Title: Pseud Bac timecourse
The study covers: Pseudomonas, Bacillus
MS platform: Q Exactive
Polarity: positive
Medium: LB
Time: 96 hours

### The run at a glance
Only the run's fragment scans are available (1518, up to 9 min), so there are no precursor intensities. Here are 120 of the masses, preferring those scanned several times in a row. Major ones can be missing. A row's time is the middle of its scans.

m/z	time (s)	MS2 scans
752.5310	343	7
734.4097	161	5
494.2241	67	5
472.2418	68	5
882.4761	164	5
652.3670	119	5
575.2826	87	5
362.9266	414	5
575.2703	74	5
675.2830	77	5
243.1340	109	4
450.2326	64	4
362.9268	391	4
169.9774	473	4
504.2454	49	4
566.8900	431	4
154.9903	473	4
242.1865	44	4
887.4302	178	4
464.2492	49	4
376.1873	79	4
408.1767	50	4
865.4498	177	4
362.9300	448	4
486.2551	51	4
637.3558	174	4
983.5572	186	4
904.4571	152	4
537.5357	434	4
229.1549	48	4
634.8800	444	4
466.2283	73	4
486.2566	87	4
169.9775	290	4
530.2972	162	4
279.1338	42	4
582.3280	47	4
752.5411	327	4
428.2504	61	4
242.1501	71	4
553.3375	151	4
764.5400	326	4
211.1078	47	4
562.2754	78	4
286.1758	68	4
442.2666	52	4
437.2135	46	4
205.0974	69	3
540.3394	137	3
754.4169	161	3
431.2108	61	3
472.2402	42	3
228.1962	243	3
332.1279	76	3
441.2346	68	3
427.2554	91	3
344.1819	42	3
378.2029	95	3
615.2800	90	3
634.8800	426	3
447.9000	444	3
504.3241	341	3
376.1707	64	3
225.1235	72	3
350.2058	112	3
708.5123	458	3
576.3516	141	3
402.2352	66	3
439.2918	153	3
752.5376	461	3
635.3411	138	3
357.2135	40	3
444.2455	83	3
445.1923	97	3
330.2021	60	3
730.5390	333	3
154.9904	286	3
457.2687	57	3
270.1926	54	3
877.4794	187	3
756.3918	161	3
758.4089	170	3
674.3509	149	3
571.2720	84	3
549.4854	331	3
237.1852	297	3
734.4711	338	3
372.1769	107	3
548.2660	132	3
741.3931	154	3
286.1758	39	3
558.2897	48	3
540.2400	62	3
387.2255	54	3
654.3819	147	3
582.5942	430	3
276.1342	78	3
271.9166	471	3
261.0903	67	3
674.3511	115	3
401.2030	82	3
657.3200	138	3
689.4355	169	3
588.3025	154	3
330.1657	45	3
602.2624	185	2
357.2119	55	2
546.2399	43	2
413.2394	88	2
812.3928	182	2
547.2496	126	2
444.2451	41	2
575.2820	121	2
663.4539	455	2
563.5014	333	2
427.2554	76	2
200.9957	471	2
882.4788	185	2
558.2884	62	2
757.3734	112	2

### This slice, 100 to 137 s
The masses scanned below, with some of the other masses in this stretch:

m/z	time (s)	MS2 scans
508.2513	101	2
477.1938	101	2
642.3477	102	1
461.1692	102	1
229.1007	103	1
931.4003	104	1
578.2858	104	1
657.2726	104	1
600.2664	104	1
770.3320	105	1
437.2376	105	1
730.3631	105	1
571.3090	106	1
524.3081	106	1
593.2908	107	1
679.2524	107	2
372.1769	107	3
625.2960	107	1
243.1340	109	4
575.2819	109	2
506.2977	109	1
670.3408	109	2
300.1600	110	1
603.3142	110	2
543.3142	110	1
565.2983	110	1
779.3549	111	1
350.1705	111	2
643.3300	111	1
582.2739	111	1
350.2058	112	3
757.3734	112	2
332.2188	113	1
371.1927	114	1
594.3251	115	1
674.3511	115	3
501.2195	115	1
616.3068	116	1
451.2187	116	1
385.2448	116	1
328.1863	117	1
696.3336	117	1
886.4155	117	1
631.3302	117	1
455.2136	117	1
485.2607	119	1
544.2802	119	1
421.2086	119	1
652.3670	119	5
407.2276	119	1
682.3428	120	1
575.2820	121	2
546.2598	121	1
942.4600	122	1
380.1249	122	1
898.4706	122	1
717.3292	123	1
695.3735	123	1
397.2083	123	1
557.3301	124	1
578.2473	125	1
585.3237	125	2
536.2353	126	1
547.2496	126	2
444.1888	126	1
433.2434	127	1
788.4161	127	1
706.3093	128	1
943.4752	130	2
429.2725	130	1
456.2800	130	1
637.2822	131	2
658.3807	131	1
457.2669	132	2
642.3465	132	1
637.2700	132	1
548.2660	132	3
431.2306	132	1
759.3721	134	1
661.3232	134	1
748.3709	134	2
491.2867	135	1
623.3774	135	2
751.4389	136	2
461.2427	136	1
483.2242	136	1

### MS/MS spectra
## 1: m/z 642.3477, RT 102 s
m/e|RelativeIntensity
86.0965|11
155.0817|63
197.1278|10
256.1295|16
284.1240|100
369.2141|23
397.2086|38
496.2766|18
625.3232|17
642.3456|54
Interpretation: Small ions: 155.0817 C7H11N2O2+, 86.0965 C5H12N+. Ranked ion formulas (unconfirmed): C33H48N5O8+ 0.10.

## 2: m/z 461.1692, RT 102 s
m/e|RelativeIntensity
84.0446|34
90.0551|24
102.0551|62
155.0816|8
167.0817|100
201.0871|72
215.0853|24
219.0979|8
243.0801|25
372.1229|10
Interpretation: Likely formula C18H28N4O8S ([M+H]+, ion C18H29N4O8S+). Likely class: Polypeptides.
Annotated peaks: m/z 84.0446 C4H6NO+; m/z 90.0551 C3H8NO2+; m/z 102.0551 C4H8NO2+; m/z 155.0816 C7H11N2O2+; m/z 167.0817 C8H11N2O2+; m/z 201.0871 C8H13N2O4+; m/z 219.0979 C8H15N2O5+; m/z 372.1229 C15H22N3O6S+ (loss of C3H7NO2)
Chance of each structure: CSCCC(NC(=O)C1CCC(=O)N1)C(=O)NC(CCC(=O)O)C(=O)NC(C)C(=O)O as [M+H]+ (in silico), p=0.17; CSCCC(NC(=O)C(N)CCC(=O)O)C(=O)NC(CCC(=O)O)C(=O)NC(C)C(=O)O as [M+H-H2O]+ (in silico), p=0.03; none of these, p=0.80

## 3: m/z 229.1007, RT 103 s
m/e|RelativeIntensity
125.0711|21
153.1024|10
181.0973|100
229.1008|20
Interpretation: Composition C10H17N2O2S+; not identified further.
Annotated peaks: m/z 125.0711 C6H9N2O+ (loss of C4H8OS); m/z 153.1024 C8H13N2O+ (loss of C2H4OS); m/z 181.0973 C9H13N2O2+ (loss of CH4S); m/z 229.1008 C10H17N2O2S+ (precursor)

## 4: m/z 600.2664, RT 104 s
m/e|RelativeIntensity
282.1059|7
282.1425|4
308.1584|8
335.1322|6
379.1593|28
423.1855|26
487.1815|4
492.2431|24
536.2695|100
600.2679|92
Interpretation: Likely formula C24H43N5O9S ([M+Na]+, ion C24H43N5NaO9S+). Likely class: Polypeptides. This ion alone may not settle the call.
Annotated peaks: m/z 282.1425 C11H21N3NaO4+; m/z 308.1584 C13H23N3NaO4+; m/z 492.2431 C21H35N5NaO7+ (loss of C3H8O2S); m/z 536.2695 C23H39N5NaO8+ (loss of CH4OS); m/z 600.2679 C24H43N5NaO9S+ (precursor)

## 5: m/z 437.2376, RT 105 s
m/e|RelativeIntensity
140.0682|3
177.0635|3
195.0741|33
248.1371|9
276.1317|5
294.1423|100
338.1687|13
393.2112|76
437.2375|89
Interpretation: Likely formula C19H34N4O6 ([M+Na]+, ion C19H34N4NaO6+). Likely class: Polypeptides.
Annotated peaks: m/z 195.0741 C7H12N2NaO3+; m/z 248.1371 C11H19N3NaO2+ (loss of C8H15NO4); m/z 276.1317 C12H19N3NaO3+ (loss of C7H15NO3); m/z 294.1423 C12H21N3NaO4+ (loss of C7H13NO2); m/z 338.1687 C14H25N3NaO5+ (loss of C5H9NO); m/z 393.2112 C17H30N4NaO5+ (loss of C2H4O); m/z 437.2375 C19H34N4NaO6+ (precursor)
Chance of each structure for C19H34N4O6 [M+Na]+: CC(C)C(NC(=O)C(NC(=O)C1CCCN1C(=O)C(N)C(C)O)C(C)C)C(=O)O (in silico), p=0.12; CC(C)C(N)C(=O)N1CCCC1C(=O)NC(C(=O)NC(C(=O)O)C(C)C)C(C)O (in silico), p=0.04; none of these, p=0.84

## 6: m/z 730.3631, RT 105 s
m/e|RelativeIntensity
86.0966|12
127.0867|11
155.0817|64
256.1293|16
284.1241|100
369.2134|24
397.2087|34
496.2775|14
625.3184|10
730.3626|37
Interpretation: Small ions: 155.0817 C7H11N2O2+, 127.0867 C6H11N2O+, 86.0966 C5H12N+. Ranked ion formulas (unconfirmed): C40H52N5O6S+ 0.14.

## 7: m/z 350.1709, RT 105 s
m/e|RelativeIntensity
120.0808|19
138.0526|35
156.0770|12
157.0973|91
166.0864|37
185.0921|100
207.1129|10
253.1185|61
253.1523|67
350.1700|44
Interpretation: Composition C17H24N3O5+; not identified further.
Annotated peaks: m/z 120.0808 C8H10N+; m/z 156.0770 C6H10N3O2+ (loss of C11H14O3); m/z 157.0973 C7H13N2O2+ (loss of C10H11NO3); m/z 166.0864 C9H12NO2+ (loss of C8H12N2O3); m/z 185.0921 C8H13N2O3+ (loss of C9H11NO2); m/z 207.1129 C11H15N2O2+ (loss of C6H9NO3); m/z 253.1185 C12H17N2O4+ (loss of C5H7NO); m/z 350.1700 C17H24N3O5+ (precursor)

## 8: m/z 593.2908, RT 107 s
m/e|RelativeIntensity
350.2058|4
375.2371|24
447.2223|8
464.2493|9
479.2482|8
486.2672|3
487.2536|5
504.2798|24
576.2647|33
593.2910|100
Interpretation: Likely formula C25H42N6O9 ([M+Na]+, ion C25H42N6NaO9+).
Annotated peaks: m/z 350.2058 C16H29N3NaO4+; m/z 447.2223 C20H32N4NaO6+ (loss of C5H10N2O3); m/z 464.2493 C20H35N5NaO6+ (loss of C5H7NO3); m/z 487.2536 C23H36N4NaO6+ (loss of C2H6N2O3); m/z 504.2798 C23H39N5NaO6+ (loss of C2H3NO3); m/z 576.2647 C25H39N5NaO9+ (loss of NH3); m/z 593.2910 C25H42N6NaO9+ (precursor)

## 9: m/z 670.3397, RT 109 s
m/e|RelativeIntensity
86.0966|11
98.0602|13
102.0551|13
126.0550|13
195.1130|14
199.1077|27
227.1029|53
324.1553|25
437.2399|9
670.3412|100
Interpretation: Likely formula C29H47N7O11 ([M+H]+, ion C29H48N7O11+). Likely class: Polypeptides.
Annotated peaks: m/z 86.0966 C5H12N+; m/z 98.0602 C5H8NO+; m/z 102.0551 C4H8NO2+; m/z 126.0550 C6H8NO2+; m/z 195.1130 C10H15N2O2+; m/z 199.1077 C9H15N2O3+; m/z 227.1029 C10H15N2O4+; m/z 324.1553 C15H22N3O5+; m/z 670.3412 C29H48N7O11+ (precursor)

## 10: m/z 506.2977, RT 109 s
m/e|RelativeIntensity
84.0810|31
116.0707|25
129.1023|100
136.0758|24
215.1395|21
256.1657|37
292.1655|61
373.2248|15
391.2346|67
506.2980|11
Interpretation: Likely formula C25H39N5O6 ([M+H]+, ion C25H40N5O6+).
Annotated peaks: m/z 84.0810 C5H10N+; m/z 116.0707 C5H10NO2+; m/z 129.1023 C6H13N2O+; m/z 136.0758 C8H10NO+; m/z 215.1395 C10H19N2O3+; m/z 256.1657 C12H22N3O3+; m/z 292.1655 C15H22N3O3+; m/z 373.2248 C20H29N4O3+ (loss of C5H11NO3); m/z 391.2346 C20H31N4O4+ (loss of C5H9NO2); m/z 506.2980 C25H40N5O6+ (precursor)
Chance of each structure for C25H39N5O6 [M+H]+: CC(C)C(NC(=O)C(CCCCN)NC(=O)C(N)Cc1ccc(O)cc1)C(=O)N1CCCC1C(=O)O (in silico), p=0.22; none of these, p=0.78

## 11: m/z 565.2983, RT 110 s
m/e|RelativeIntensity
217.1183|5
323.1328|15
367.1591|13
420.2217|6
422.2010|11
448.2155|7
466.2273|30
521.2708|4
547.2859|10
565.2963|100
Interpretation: Likely formula C24H42N6O8 ([M+Na]+, ion C24H42N6NaO8+).
Annotated peaks: m/z 323.1328 C12H20N4NaO5+; m/z 367.1591 C14H24N4NaO6+ (loss of C10H18N2O2); m/z 420.2217 C18H31N5NaO5+ (loss of C6H11NO3); m/z 422.2010 C17H29N5NaO6+ (loss of C7H13NO2); m/z 448.2155 C19H31N5NaO6+ (loss of C5H11NO2); m/z 466.2273 C19H33N5NaO7+ (loss of C5H9NO); m/z 547.2859 C24H40N6NaO7+ (loss of H2O); m/z 565.2963 C24H42N6NaO8+ (precursor)

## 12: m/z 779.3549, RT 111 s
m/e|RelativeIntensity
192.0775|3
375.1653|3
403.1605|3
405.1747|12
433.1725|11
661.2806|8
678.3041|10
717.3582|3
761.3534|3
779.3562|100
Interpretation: Likely formula C32H52N8O13 ([M+Na]+, ion C32H52N8NaO13+). This ion alone may not settle the call.
Annotated peaks: m/z 192.0775 C9H10N3O2+; m/z 779.3562 C32H52N8NaO13+ (precursor)

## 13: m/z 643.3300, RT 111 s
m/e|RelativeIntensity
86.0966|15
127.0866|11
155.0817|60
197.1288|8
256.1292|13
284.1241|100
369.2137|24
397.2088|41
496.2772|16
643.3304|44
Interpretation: Likely formula C28H46N6O11 ([M+H]+, ion C28H47N6O11+). Likely class: Polypeptides.
Annotated peaks: m/z 86.0966 C5H12N+; m/z 127.0866 C6H11N2O+; m/z 155.0817 C7H11N2O2+; m/z 197.1288 C10H17N2O2+; m/z 256.1292 C11H18N3O4+; m/z 284.1241 C12H18N3O5+; m/z 643.3304 C28H47N6O11+ (precursor)

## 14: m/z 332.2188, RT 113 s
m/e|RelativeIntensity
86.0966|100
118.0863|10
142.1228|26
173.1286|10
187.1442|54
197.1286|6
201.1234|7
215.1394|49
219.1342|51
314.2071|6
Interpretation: Likely formula C15H29N3O5 ([M+H]+, ion C15H30N3O5+). Likely class: Polypeptides.
Annotated peaks: m/z 86.0966 C5H12N+; m/z 118.0863 C5H12NO2+; m/z 142.1228 C8H16NO+ (loss of C7H14N2O4); m/z 173.1286 C8H17N2O2+ (loss of C7H13NO3); m/z 187.1442 C9H19N2O2+ (loss of C6H11NO3); m/z 197.1286 C10H17N2O2+ (loss of C5H13NO3); m/z 201.1234 C9H17N2O3+ (loss of C6H13NO2); m/z 215.1394 C10H19N2O3+ (loss of C5H11NO2); m/z 219.1342 C9H19N2O4+ (loss of C6H11NO); m/z 314.2071 C15H28N3O4+ (loss of H2O)
Chance of each structure for C15H29N3O5 [M+H]+: Ile-Thr-Val, CCC(C)C(N)C(=O)NC(C(=O)NC(C(=O)O)C(C)C)C(C)O, p=0.28; Leu-Thr-Val, CC(C)CC(N)C(=O)NC(C(=O)NC(C(=O)O)C(C)C)C(C)O, p=0.18; none of these, p=0.54

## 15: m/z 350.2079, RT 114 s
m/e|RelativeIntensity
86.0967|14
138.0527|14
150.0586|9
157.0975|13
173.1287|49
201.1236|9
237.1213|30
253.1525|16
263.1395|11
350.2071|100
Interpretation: Composition C18H28N3O4+; not identified further. May be an in-source fragment.
Annotated peaks: m/z 86.0967 C5H12N+; m/z 157.0975 C7H13N2O2+ (loss of C11H15NO2); m/z 173.1287 C8H17N2O2+ (loss of C10H11NO2); m/z 201.1236 C9H17N2O3+ (loss of C9H11NO); m/z 263.1395 C14H19N2O3+ (loss of C4H9NO); m/z 350.2071 C18H28N3O4+ (precursor)

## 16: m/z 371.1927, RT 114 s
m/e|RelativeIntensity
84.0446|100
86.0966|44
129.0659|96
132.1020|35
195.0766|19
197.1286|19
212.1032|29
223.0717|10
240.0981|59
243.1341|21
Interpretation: Likely formula C16H26N4O6 ([M+H]+, ion C16H27N4O6+).
Annotated peaks: m/z 84.0446 C4H6NO+; m/z 86.0966 C5H12N+; m/z 129.0659 C5H9N2O2+; m/z 132.1020 C6H14NO2+; m/z 195.0766 C9H11N2O3+ (loss of C7H16N2O3); m/z 197.1286 C10H17N2O2+ (loss of C6H10N2O4); m/z 212.1032 C9H14N3O3+ (loss of C7H13NO3); m/z 223.0717 C10H11N2O4+ (loss of C6H16N2O2); m/z 240.0981 C10H14N3O4+ (loss of C6H13NO2); m/z 243.1341 C11H19N2O4+ (loss of C5H8N2O2)
Chance of each structure for C16H26N4O6 [M+H]+: CC(C)CC(NC(=O)C(CCC(N)=O)NC(=O)C1CCC(=O)N1)C(=O)O (in silico), p=0.09; CCC(C)C(NC(=O)C(CCC(N)=O)NC(=O)C1CCC(=O)N1)C(=O)O (in silico), p=0.03; none of these, p=0.88

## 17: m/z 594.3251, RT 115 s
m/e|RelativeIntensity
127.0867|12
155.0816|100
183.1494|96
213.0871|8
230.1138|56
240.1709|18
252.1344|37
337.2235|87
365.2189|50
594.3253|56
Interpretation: [M+H]+ of C27H43N7O8; a weak lead is CCC(C)C(NC(=O)C1CCCN1C(=O)CNC(=O)C1CCCN1)C(=O)N1CCCC1C(=O)NC(CC(N)=O)C(=O)O or something close to it.
Annotated peaks: m/z 127.0867 C6H11N2O+; m/z 155.0816 C7H11N2O2+; m/z 183.1494 C10H19N2O+; m/z 213.0871 C9H13N2O4+; m/z 230.1138 C9H16N3O4+; m/z 240.1709 C12H22N3O2+; m/z 252.1344 C12H18N3O3+; m/z 365.2189 C18H29N4O4+; m/z 594.3253 C27H44N7O8+ (precursor)

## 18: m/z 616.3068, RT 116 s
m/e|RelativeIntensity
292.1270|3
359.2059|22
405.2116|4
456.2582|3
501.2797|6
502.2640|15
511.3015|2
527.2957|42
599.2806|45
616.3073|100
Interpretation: Appears at about the same time as scan 17, and the two masses fit one molecule, C27H43N7O8, as [M+H]+ there and [M+Na]+ here. That would make the ion C27H43N7NaO8+.
Annotated peaks: m/z 292.1270 C12H19N3NaO4+; m/z 405.2116 C18H30N4NaO5+; m/z 501.2797 C23H38N6NaO5+ (loss of C4H5NO3); m/z 527.2957 C25H40N6NaO5+ (loss of C2H3NO3); m/z 599.2806 C27H40N6NaO8+ (loss of NH3); m/z 616.3073 C27H43N7NaO8+ (precursor)

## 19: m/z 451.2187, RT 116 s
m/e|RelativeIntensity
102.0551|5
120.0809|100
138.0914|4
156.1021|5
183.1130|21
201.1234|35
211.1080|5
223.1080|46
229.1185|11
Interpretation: Composition C21H31N4O7+; not identified further. Likely class: Polypeptides.
Annotated peaks: m/z 102.0551 C4H8NO2+; m/z 120.0809 C8H10N+; m/z 156.1021 C8H14NO2+; m/z 183.1130 C9H15N2O2+; m/z 201.1234 C9H17N2O3+; m/z 211.1080 C10H15N2O3+; m/z 223.1080 C11H15N2O3+; m/z 229.1185 C10H17N2O4+

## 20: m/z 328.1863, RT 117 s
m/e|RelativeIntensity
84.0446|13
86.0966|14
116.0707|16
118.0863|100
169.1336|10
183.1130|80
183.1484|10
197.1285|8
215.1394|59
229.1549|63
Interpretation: Likely formula C15H25N3O5 ([M+H]+, ion C15H26N3O5+).
Annotated peaks: m/z 84.0446 C4H6NO+; m/z 86.0966 C5H12N+; m/z 116.0707 C5H10NO2+; m/z 118.0863 C5H12NO2+; m/z 169.1336 C9H17N2O+ (loss of C6H9NO4); m/z 183.1130 C9H15N2O2+ (loss of C6H11NO3); m/z 183.1484 C10H19N2O+ (loss of C5H7NO4); m/z 197.1285 C10H17N2O2+ (loss of C5H9NO3); m/z 215.1394 C10H19N2O3+ (loss of C5H7NO2); m/z 229.1549 C11H21N2O3+ (loss of C4H5NO2)
Chance of each structure: CC(C)C(NC(=O)C(NC(=O)C1CCC(=O)N1)C(C)C)C(=O)O as [M+H]+ (in silico), p=0.19; Glu-Val-Val, CC(C)C(NC(=O)C(NC(=O)C(N)CCC(=O)O)C(C)C)C(=O)O as [M+H-H2O]+, p=0.03; none of these, p=0.78

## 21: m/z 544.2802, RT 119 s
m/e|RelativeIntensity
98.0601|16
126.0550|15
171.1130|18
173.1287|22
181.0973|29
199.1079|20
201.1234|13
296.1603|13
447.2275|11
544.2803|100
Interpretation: Likely formula C24H41N5O7S ([M+H]+, ion C24H42N5O7S+). Likely class: Polypeptides.
Annotated peaks: m/z 98.0601 C5H8NO+; m/z 126.0550 C6H8NO2+; m/z 171.1130 C8H15N2O2+; m/z 173.1287 C8H17N2O2+; m/z 181.0973 C9H13N2O2+; m/z 199.1079 C9H15N2O3+; m/z 201.1234 C9H17N2O3+; m/z 296.1603 C14H22N3O4+; m/z 447.2275 C19H35N4O6S+ (loss of C5H7NO); m/z 544.2803 C24H42N5O7S+ (precursor)
Chance of each structure for C24H41N5O7S [M+H]+: CSCCC(NC(=O)C(NC(=O)C(NC(=O)C1CCCN1C(=O)C1CCCN1)C(C)O)C(C)C)C(=O)O (in silico), p=0.22; none of these, p=0.78

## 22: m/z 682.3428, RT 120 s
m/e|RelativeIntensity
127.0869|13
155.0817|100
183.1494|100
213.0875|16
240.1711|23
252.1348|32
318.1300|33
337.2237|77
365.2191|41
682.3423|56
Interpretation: Likely formula C30H47N7O11 ([M+H]+, ion C30H48N7O11+).
Annotated peaks: m/z 127.0869 C6H11N2O+; m/z 155.0817 C7H11N2O2+; m/z 183.1494 C10H19N2O+; m/z 213.0875 C9H13N2O4+; m/z 240.1711 C12H22N3O2+; m/z 252.1348 C12H18N3O3+; m/z 365.2191 C18H29N4O4+; m/z 682.3423 C30H48N7O11+ (precursor)

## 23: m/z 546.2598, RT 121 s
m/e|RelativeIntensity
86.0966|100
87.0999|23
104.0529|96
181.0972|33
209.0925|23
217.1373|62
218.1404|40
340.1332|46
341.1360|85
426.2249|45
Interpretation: Likely formula C23H39N5O8S ([M+H]+, ion C23H40N5O8S+). Likely class: Polypeptides. This scan alone may not settle the call.
Annotated peaks: m/z 86.0966 C5H12N+; m/z 104.0529 C4H10NS+; m/z 181.0972 C9H13N2O2+; m/z 209.0925 C10H13N2O3+; m/z 217.1373 C10H21N2OS+; m/z 218.1404 C11H16N5+; m/z 340.1332 C15H22N3O4S+; m/z 341.1360 C15H21N2O7+; m/z 426.2249 C20H32N3O7+ (loss of C3H8N2OS)
Chance of each structure for C23H39N5O8S [M+H]+: CSCCC(NC(=O)C1CCCN1C(=O)C(N)CCC(=O)O)C(=O)NC(CC(C)C)C(=O)NCC(=O)O (in silico), p=0.10; CCC(C)C(NC(=O)C(CCSC)NC(=O)C1CCCN1C(=O)C(N)CCC(=O)O)C(=O)NCC(=O)O (in silico), p=0.04; none of these, p=0.86

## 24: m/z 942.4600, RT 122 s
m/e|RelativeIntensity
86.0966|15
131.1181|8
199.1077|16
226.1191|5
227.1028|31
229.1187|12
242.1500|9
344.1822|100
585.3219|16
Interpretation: Small ions: 131.1181 C6H15N2O+, 86.0966 C5H12N+.

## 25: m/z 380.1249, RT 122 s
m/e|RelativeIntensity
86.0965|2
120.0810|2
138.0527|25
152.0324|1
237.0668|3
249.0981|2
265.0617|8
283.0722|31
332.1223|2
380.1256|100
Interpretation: Likely formula C15H23N3O5S ([M+Na]+, ion C15H23N3NaO5S+).
Annotated peaks: m/z 86.0965 C5H12N+; m/z 120.0810 C8H10N+; m/z 138.0527 C5H9NNaO2+; m/z 152.0324 C5H7NNaO3+; m/z 237.0668 C9H14N2NaO2S+ (loss of C6H9NO3); m/z 265.0617 C10H14N2NaO3S+ (loss of C5H9NO2); m/z 283.0722 C10H16N2NaO4S+ (loss of C5H7NO); m/z 332.1223 C14H19N3NaO5+ (loss of CH4S); m/z 380.1256 C15H23N3NaO5S+ (precursor)
Chance of each structure for C15H23N3O5S [M+Na]+: CSCCC(NC(=O)C1CCC(=O)N1)C(=O)N1CCCC1C(=O)O (in silico), p=0.20; none of these, p=0.80

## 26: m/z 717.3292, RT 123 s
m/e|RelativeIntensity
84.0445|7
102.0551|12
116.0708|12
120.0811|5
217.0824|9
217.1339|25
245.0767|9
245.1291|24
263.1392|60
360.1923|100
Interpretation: Small ions: 120.0811 C8H10N+, 116.0708 C5H10NO2+, 102.0551 C4H8NO2+, 84.0445 C4H6NO+. Ranked ion formulas (unconfirmed): C29H53N2O18+ 0.29.

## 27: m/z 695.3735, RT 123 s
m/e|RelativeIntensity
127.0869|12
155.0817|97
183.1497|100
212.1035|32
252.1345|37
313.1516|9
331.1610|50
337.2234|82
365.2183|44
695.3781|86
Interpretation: Small ions: 155.0817 C7H11N2O2+, 127.0869 C6H11N2O+.

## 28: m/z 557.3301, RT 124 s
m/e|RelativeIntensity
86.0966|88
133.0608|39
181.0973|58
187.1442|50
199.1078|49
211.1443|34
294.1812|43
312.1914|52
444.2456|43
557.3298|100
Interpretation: Likely formula C25H44N6O8 ([M+H]+, ion C25H45N6O8+). Likely class: Polypeptides.
Annotated peaks: m/z 86.0966 C5H12N+; m/z 133.0608 C4H9N2O3+; m/z 181.0973 C9H13N2O2+; m/z 187.1442 C9H19N2O2+; m/z 199.1078 C9H15N2O3+; m/z 211.1443 C11H19N2O2+; m/z 294.1812 C15H24N3O3+; m/z 312.1914 C15H26N3O4+; m/z 444.2456 C19H34N5O7+ (loss of C6H11NO); m/z 557.3298 C25H45N6O8+ (precursor)

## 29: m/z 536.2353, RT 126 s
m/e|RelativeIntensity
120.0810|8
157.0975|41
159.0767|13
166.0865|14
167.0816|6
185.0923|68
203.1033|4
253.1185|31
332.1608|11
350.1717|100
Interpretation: Likely formula C24H33N5O9 ([M+H]+, ion C24H34N5O9+). Likely class: Polypeptides.
Annotated peaks: m/z 120.0810 C8H10N+; m/z 157.0975 C7H13N2O2+; m/z 159.0767 C6H11N2O3+; m/z 166.0865 C9H12NO2+; m/z 167.0816 C8H11N2O2+; m/z 185.0923 C8H13N2O3+; m/z 203.1033 C8H15N2O4+; m/z 253.1185 C12H17N2O4+; m/z 332.1608 C17H22N3O4+; m/z 350.1717 C17H24N3O5+ (loss of C7H10N2O4)
Chance of each structure for C24H33N5O9 [M+H]+: CC(NC(=O)C(N)CC(=O)O)C(=O)N1CCCC1C(=O)NC(CO)C(=O)NC(Cc1ccccc1)C(=O)O (in silico), p=0.12; CC(N)C(=O)NC(CC(=O)O)C(=O)N1CCCC1C(=O)NC(CO)C(=O)NC(Cc1ccccc1)C(=O)O (in silico), p=0.06; none of these, p=0.82

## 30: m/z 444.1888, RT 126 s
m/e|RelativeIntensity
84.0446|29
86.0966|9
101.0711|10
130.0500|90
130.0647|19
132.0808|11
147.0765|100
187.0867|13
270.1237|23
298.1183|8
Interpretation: Likely formula C21H25N5O6 ([M+H]+, ion C21H26N5O6+). Likely class: Carboxylic acids and derivatives.
Annotated peaks: m/z 84.0446 C4H6NO+; m/z 86.0966 C5H12N+; m/z 101.0711 C4H9N2O+; m/z 130.0500 C5H8NO3+; m/z 130.0647 C9H8N+; m/z 132.0808 C9H10N+; m/z 147.0765 C5H11N2O3+; m/z 187.0867 C11H11N2O+; m/z 270.1237 C15H16N3O2+ (loss of C6H10N2O4); m/z 298.1183 C16H16N3O3+ (loss of C5H10N2O3)
Chance of each structure for C21H25N5O6 [M+H]+: NC(=O)CCC(NC(=O)C(Cc1c[nH]c2ccccc12)NC(=O)C1CCC(=O)N1)C(=O)O (in silico), p=0.19; none of these, p=0.81

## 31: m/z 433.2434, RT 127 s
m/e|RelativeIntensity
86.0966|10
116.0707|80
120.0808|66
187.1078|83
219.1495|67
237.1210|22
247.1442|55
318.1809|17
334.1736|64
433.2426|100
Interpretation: Likely formula C20H34N4O5 ([M+Na]+, ion C20H34N4NaO5+). Likely class: Polypeptides.
Annotated peaks: m/z 86.0966 C5H12N+; m/z 116.0707 C5H10NO2+; m/z 120.0808 C8H10N+; m/z 187.1078 C8H15N2O3+; m/z 219.1495 C13H19N2O+; m/z 237.1210 C10H18N2NaO3+ (loss of C10H16N2O2); m/z 247.1442 C14H19N2O2+ (loss of C6H15N2NaO3); m/z 318.1809 C17H24N3O3+; m/z 334.1736 C15H25N3NaO4+ (loss of C5H9NO); m/z 433.2426 C20H34N4NaO5+ (precursor)

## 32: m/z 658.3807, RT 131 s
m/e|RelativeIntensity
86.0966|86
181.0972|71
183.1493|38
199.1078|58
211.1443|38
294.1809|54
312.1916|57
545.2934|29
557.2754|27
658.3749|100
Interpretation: Likely formula C29H51N7O10 ([M+H]+, ion C29H52N7O10+).
Annotated peaks: m/z 86.0966 C5H12N+; m/z 181.0972 C9H13N2O2+; m/z 183.1493 C10H19N2O+; m/z 199.1078 C9H15N2O3+; m/z 211.1443 C11H19N2O2+; m/z 294.1809 C15H24N3O3+; m/z 312.1916 C15H26N3O4+; m/z 545.2934 C23H41N6O9+ (loss of C6H11NO); m/z 658.3749 C29H52N7O10+ (precursor)

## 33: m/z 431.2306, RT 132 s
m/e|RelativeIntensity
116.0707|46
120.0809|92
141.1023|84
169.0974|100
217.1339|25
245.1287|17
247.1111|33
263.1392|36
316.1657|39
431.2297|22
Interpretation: Likely formula C22H30N4O5 ([M+H]+, ion C22H31N4O5+). Likely class: Polypeptides.
Annotated peaks: m/z 116.0707 C5H10NO2+; m/z 120.0809 C8H10N+; m/z 141.1023 C7H13N2O+; m/z 169.0974 C8H13N2O2+; m/z 217.1339 C13H17N2O+; m/z 245.1287 C14H17N2O2+ (loss of C8H14N2O3); m/z 263.1392 C14H19N2O3+ (loss of C8H12N2O2); m/z 316.1657 C17H22N3O3+ (loss of C5H9NO2); m/z 431.2297 C22H31N4O5+ (precursor)
Chance of each structure for C22H30N4O5 [M+H]+: CC(N)C(=O)N1CCCC1C(=O)NC(Cc1ccccc1)C(=O)N1CCCC1C(=O)O (in silico), p=0.22; none of these, p=0.78

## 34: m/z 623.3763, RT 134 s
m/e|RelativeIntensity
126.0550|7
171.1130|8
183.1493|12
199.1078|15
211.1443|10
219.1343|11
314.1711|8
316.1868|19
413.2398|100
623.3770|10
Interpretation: Likely formula C30H50N6O8 ([M+H]+, ion C30H51N6O8+). Likely class: Polypeptides.
Annotated peaks: m/z 126.0550 C6H8NO2+; m/z 171.1130 C8H15N2O2+; m/z 183.1493 C10H19N2O+; m/z 199.1078 C9H15N2O3+; m/z 211.1443 C11H19N2O2+; m/z 219.1343 C9H19N2O4+; m/z 314.1711 C14H24N3O5+; m/z 316.1868 C14H26N3O5+; m/z 413.2398 C19H33N4O6+; m/z 623.3770 C30H51N6O8+ (precursor)
Chance of each structure for C30H50N6O8 [M+H]+: CCC(C)C(NC(=O)C1CCCN1)C(=O)N1CCCC1C(=O)N1CCCC1C(=O)NC(C(=O)NC(C(=O)O)C(C)C)C(C)O (in silico), p=0.18; none of these, p=0.82

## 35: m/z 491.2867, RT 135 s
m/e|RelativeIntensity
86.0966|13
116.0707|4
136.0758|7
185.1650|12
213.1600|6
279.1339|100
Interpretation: Likely formula C25H38N4O6 ([M+H]+, ion C25H39N4O6+).
Annotated peaks: m/z 86.0966 C5H12N+; m/z 116.0707 C5H10NO2+; m/z 136.0758 C8H10NO+; m/z 185.1650 C10H21N2O+; m/z 213.1600 C11H21N2O2+; m/z 279.1339 C14H19N2O4+
Chance of each structure for C25H38N4O6 [M+H]+: CCC(C)C(NC(=O)C(N)C(C)C)C(=O)N1CCCC1C(=O)NC(Cc1ccc(O)cc1)C(=O)O (in silico), p=0.05; CC(C)CC(N)C(=O)NC(C(=O)N1CCCC1C(=O)NC(Cc1ccc(O)cc1)C(=O)O)C(C)C (in silico), p=0.03; CCC(C)C(N)C(=O)NC(C(=O)N1CCCC1C(=O)NC(Cc1ccc(O)cc1)C(=O)O)C(C)C (in silico), p=0.03; CC(C)CC(NC(=O)C(N)C(C)C)C(=O)N1CCCC1C(=O)NC(Cc1ccc(O)cc1)C(=O)O (in silico), p=0.03; none of these, p=0.86

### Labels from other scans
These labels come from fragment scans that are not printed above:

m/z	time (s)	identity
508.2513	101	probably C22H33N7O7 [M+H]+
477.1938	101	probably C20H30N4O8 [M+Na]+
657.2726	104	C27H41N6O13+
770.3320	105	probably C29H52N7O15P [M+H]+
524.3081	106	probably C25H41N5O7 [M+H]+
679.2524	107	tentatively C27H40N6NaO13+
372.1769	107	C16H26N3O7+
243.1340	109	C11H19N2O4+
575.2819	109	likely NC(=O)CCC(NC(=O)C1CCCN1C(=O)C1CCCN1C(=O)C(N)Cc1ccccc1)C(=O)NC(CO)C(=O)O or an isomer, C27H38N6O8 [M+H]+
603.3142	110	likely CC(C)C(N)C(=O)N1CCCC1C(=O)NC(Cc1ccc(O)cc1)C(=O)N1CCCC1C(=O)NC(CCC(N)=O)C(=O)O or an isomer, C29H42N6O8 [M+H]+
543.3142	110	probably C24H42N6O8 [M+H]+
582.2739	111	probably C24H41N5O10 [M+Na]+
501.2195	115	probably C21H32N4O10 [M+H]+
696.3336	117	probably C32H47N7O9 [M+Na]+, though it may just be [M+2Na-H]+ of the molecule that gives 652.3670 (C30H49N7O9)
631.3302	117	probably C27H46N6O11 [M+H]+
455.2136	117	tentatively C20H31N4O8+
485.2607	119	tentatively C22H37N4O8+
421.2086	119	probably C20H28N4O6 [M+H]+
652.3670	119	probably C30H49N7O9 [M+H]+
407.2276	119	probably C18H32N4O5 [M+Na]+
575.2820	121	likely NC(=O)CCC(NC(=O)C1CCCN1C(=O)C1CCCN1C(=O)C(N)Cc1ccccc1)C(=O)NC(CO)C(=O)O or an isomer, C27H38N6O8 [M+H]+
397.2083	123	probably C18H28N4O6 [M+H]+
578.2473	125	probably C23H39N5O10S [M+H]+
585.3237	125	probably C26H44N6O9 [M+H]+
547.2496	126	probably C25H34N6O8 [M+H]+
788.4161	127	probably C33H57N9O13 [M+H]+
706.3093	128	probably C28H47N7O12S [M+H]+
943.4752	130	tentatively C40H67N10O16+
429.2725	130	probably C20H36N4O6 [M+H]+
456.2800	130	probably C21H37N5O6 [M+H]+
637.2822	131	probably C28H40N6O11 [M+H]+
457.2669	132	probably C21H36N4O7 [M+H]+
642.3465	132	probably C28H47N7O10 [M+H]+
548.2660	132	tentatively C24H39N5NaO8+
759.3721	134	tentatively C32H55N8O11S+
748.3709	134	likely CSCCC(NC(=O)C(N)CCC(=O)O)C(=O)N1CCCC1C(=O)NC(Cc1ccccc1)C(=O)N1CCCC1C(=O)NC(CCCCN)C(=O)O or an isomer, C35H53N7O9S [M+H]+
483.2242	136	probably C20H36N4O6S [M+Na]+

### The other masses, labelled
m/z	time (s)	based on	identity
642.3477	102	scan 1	unknown
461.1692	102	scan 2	probably C18H28N4O8S [M+H]+
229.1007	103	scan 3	C10H17N2O2S+
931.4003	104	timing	probably [2M+Na]+ of the molecule that gives 477.1938 (C20H30N4O8)
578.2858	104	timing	probably [M+H]+ of the molecule that gives 600.2664 (C24H43N5O9S)
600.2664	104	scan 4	probably C24H43N5O9S [M+Na]+
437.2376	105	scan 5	probably C19H34N4O6 [M+Na]+
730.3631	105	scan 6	unknown
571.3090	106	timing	probably [M+H]+ of the molecule that gives 593.2908 (C25H42N6O9)
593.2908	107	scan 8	probably C25H42N6O9 [M+Na]+
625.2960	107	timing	probably [M+Na]+ of the molecule that gives 603.3142 (C29H42N6O8)
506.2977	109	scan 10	probably C25H39N5O6 [M+H]+
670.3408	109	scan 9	probably C29H47N7O11 [M+H]+
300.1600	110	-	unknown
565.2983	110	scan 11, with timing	probably [M+Na]+ of the molecule that gives 543.3142 (C24H42N6O8)
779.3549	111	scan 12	probably C32H52N8O13 [M+Na]+
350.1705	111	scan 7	C17H24N3O5+
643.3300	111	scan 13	probably C28H46N6O11 [M+H]+
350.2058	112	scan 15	probably C18H28N3O4+
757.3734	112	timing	probably [M+H]+ of the molecule that gives 779.3549 (C32H52N8O13)
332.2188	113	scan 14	probably C15H29N3O5 [M+H]+
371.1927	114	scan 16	probably C16H26N4O6 [M+H]+
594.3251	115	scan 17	tentatively CCC(C)C(NC(=O)C1CCCN1C(=O)CNC(=O)C1CCCN1)C(=O)N1CCCC1C(=O)NC(CC(N)=O)C(=O)O or an isomer, C27H43N7O8 [M+H]+
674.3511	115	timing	probably [M+Na]+ of the molecule that gives 652.3670 (C30H49N7O9)
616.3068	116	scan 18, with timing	probably [M+Na]+ of the molecule that gives 594.3251 (C27H43N7O8)
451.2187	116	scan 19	C21H31N4O7+
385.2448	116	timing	probably [M+H]+ of the molecule that gives 407.2276 (C18H32N4O5)
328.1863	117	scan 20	probably C15H25N3O5 [M+H]+
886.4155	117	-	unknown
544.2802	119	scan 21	probably C24H41N5O7S [M+H]+
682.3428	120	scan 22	probably C30H47N7O11 [M+H]+
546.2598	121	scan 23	probably C23H39N5O8S [M+H]+
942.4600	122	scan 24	unknown
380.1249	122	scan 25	probably C15H23N3O5S [M+Na]+
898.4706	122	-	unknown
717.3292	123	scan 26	unknown
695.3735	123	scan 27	unknown
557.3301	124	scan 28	probably C25H44N6O8 [M+H]+
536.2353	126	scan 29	probably C24H33N5O9 [M+H]+
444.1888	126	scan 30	probably C21H25N5O6 [M+H]+
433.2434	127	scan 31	probably C20H34N4O5 [M+Na]+
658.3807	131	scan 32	probably C29H51N7O10 [M+H]+
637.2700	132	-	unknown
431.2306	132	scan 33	probably C22H30N4O5 [M+H]+
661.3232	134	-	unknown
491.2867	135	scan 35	probably C25H38N4O6 [M+H]+
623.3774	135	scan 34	probably C30H50N6O8 [M+H]+
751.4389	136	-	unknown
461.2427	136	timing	probably [M+H]+ of the molecule that gives 483.2242 (C20H36N4O6S)

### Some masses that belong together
- At 101 s, 2 masses probably come from one molecule, C20H30N4O8: 477.1938 [M+Na]+ and 931.4003 [2M+Na]+.
- At 104 s, 2 masses probably come from one molecule, C24H43N5O9S: 600.2664 [M+Na]+ and 578.2858 [M+H]+.
- At 107 s, 2 masses probably come from one molecule, C25H42N6O9: 593.2908 [M+Na]+ and 571.3090 [M+H]+.
- At 110 s, 2 masses probably come from one molecule, likely CC(C)C(N)C(=O)N1CCCC1C(=O)NC(Cc1ccc(O)cc1)C(=O)N1CCCC1C(=O)NC(CCC(N)=O)C(=O)O or an isomer (C29H42N6O8): 603.3142 [M+H]+ and 625.2960 [M+Na]+.
- At 110 s, 2 masses probably come from one molecule, C24H42N6O8: 543.3142 [M+H]+ and 565.2983 [M+Na]+.
- At 111 s, 2 masses probably come from one molecule, C32H52N8O13: 779.3549 [M+Na]+ and 757.3734 [M+H]+.
- At 115 s, 2 masses probably come from one molecule, tentatively CCC(C)C(NC(=O)C1CCCN1C(=O)CNC(=O)C1CCCN1)C(=O)N1CCCC1C(=O)NC(CC(N)=O)C(=O)O or an isomer (C27H43N7O8): 594.3251 [M+H]+ and 616.3068 [M+Na]+.
- At 119 s, 2 masses probably come from one molecule, C30H49N7O9: 652.3670 [M+H]+ and 674.3511 [M+Na]+.
- At 119 s, 2 masses probably come from one molecule, C18H32N4O5: 407.2276 [M+Na]+ and 385.2448 [M+H]+.
- At 136 s, 2 masses probably come from one molecule, C20H36N4O6S: 483.2242 [M+Na]+ and 461.2427 [M+H]+.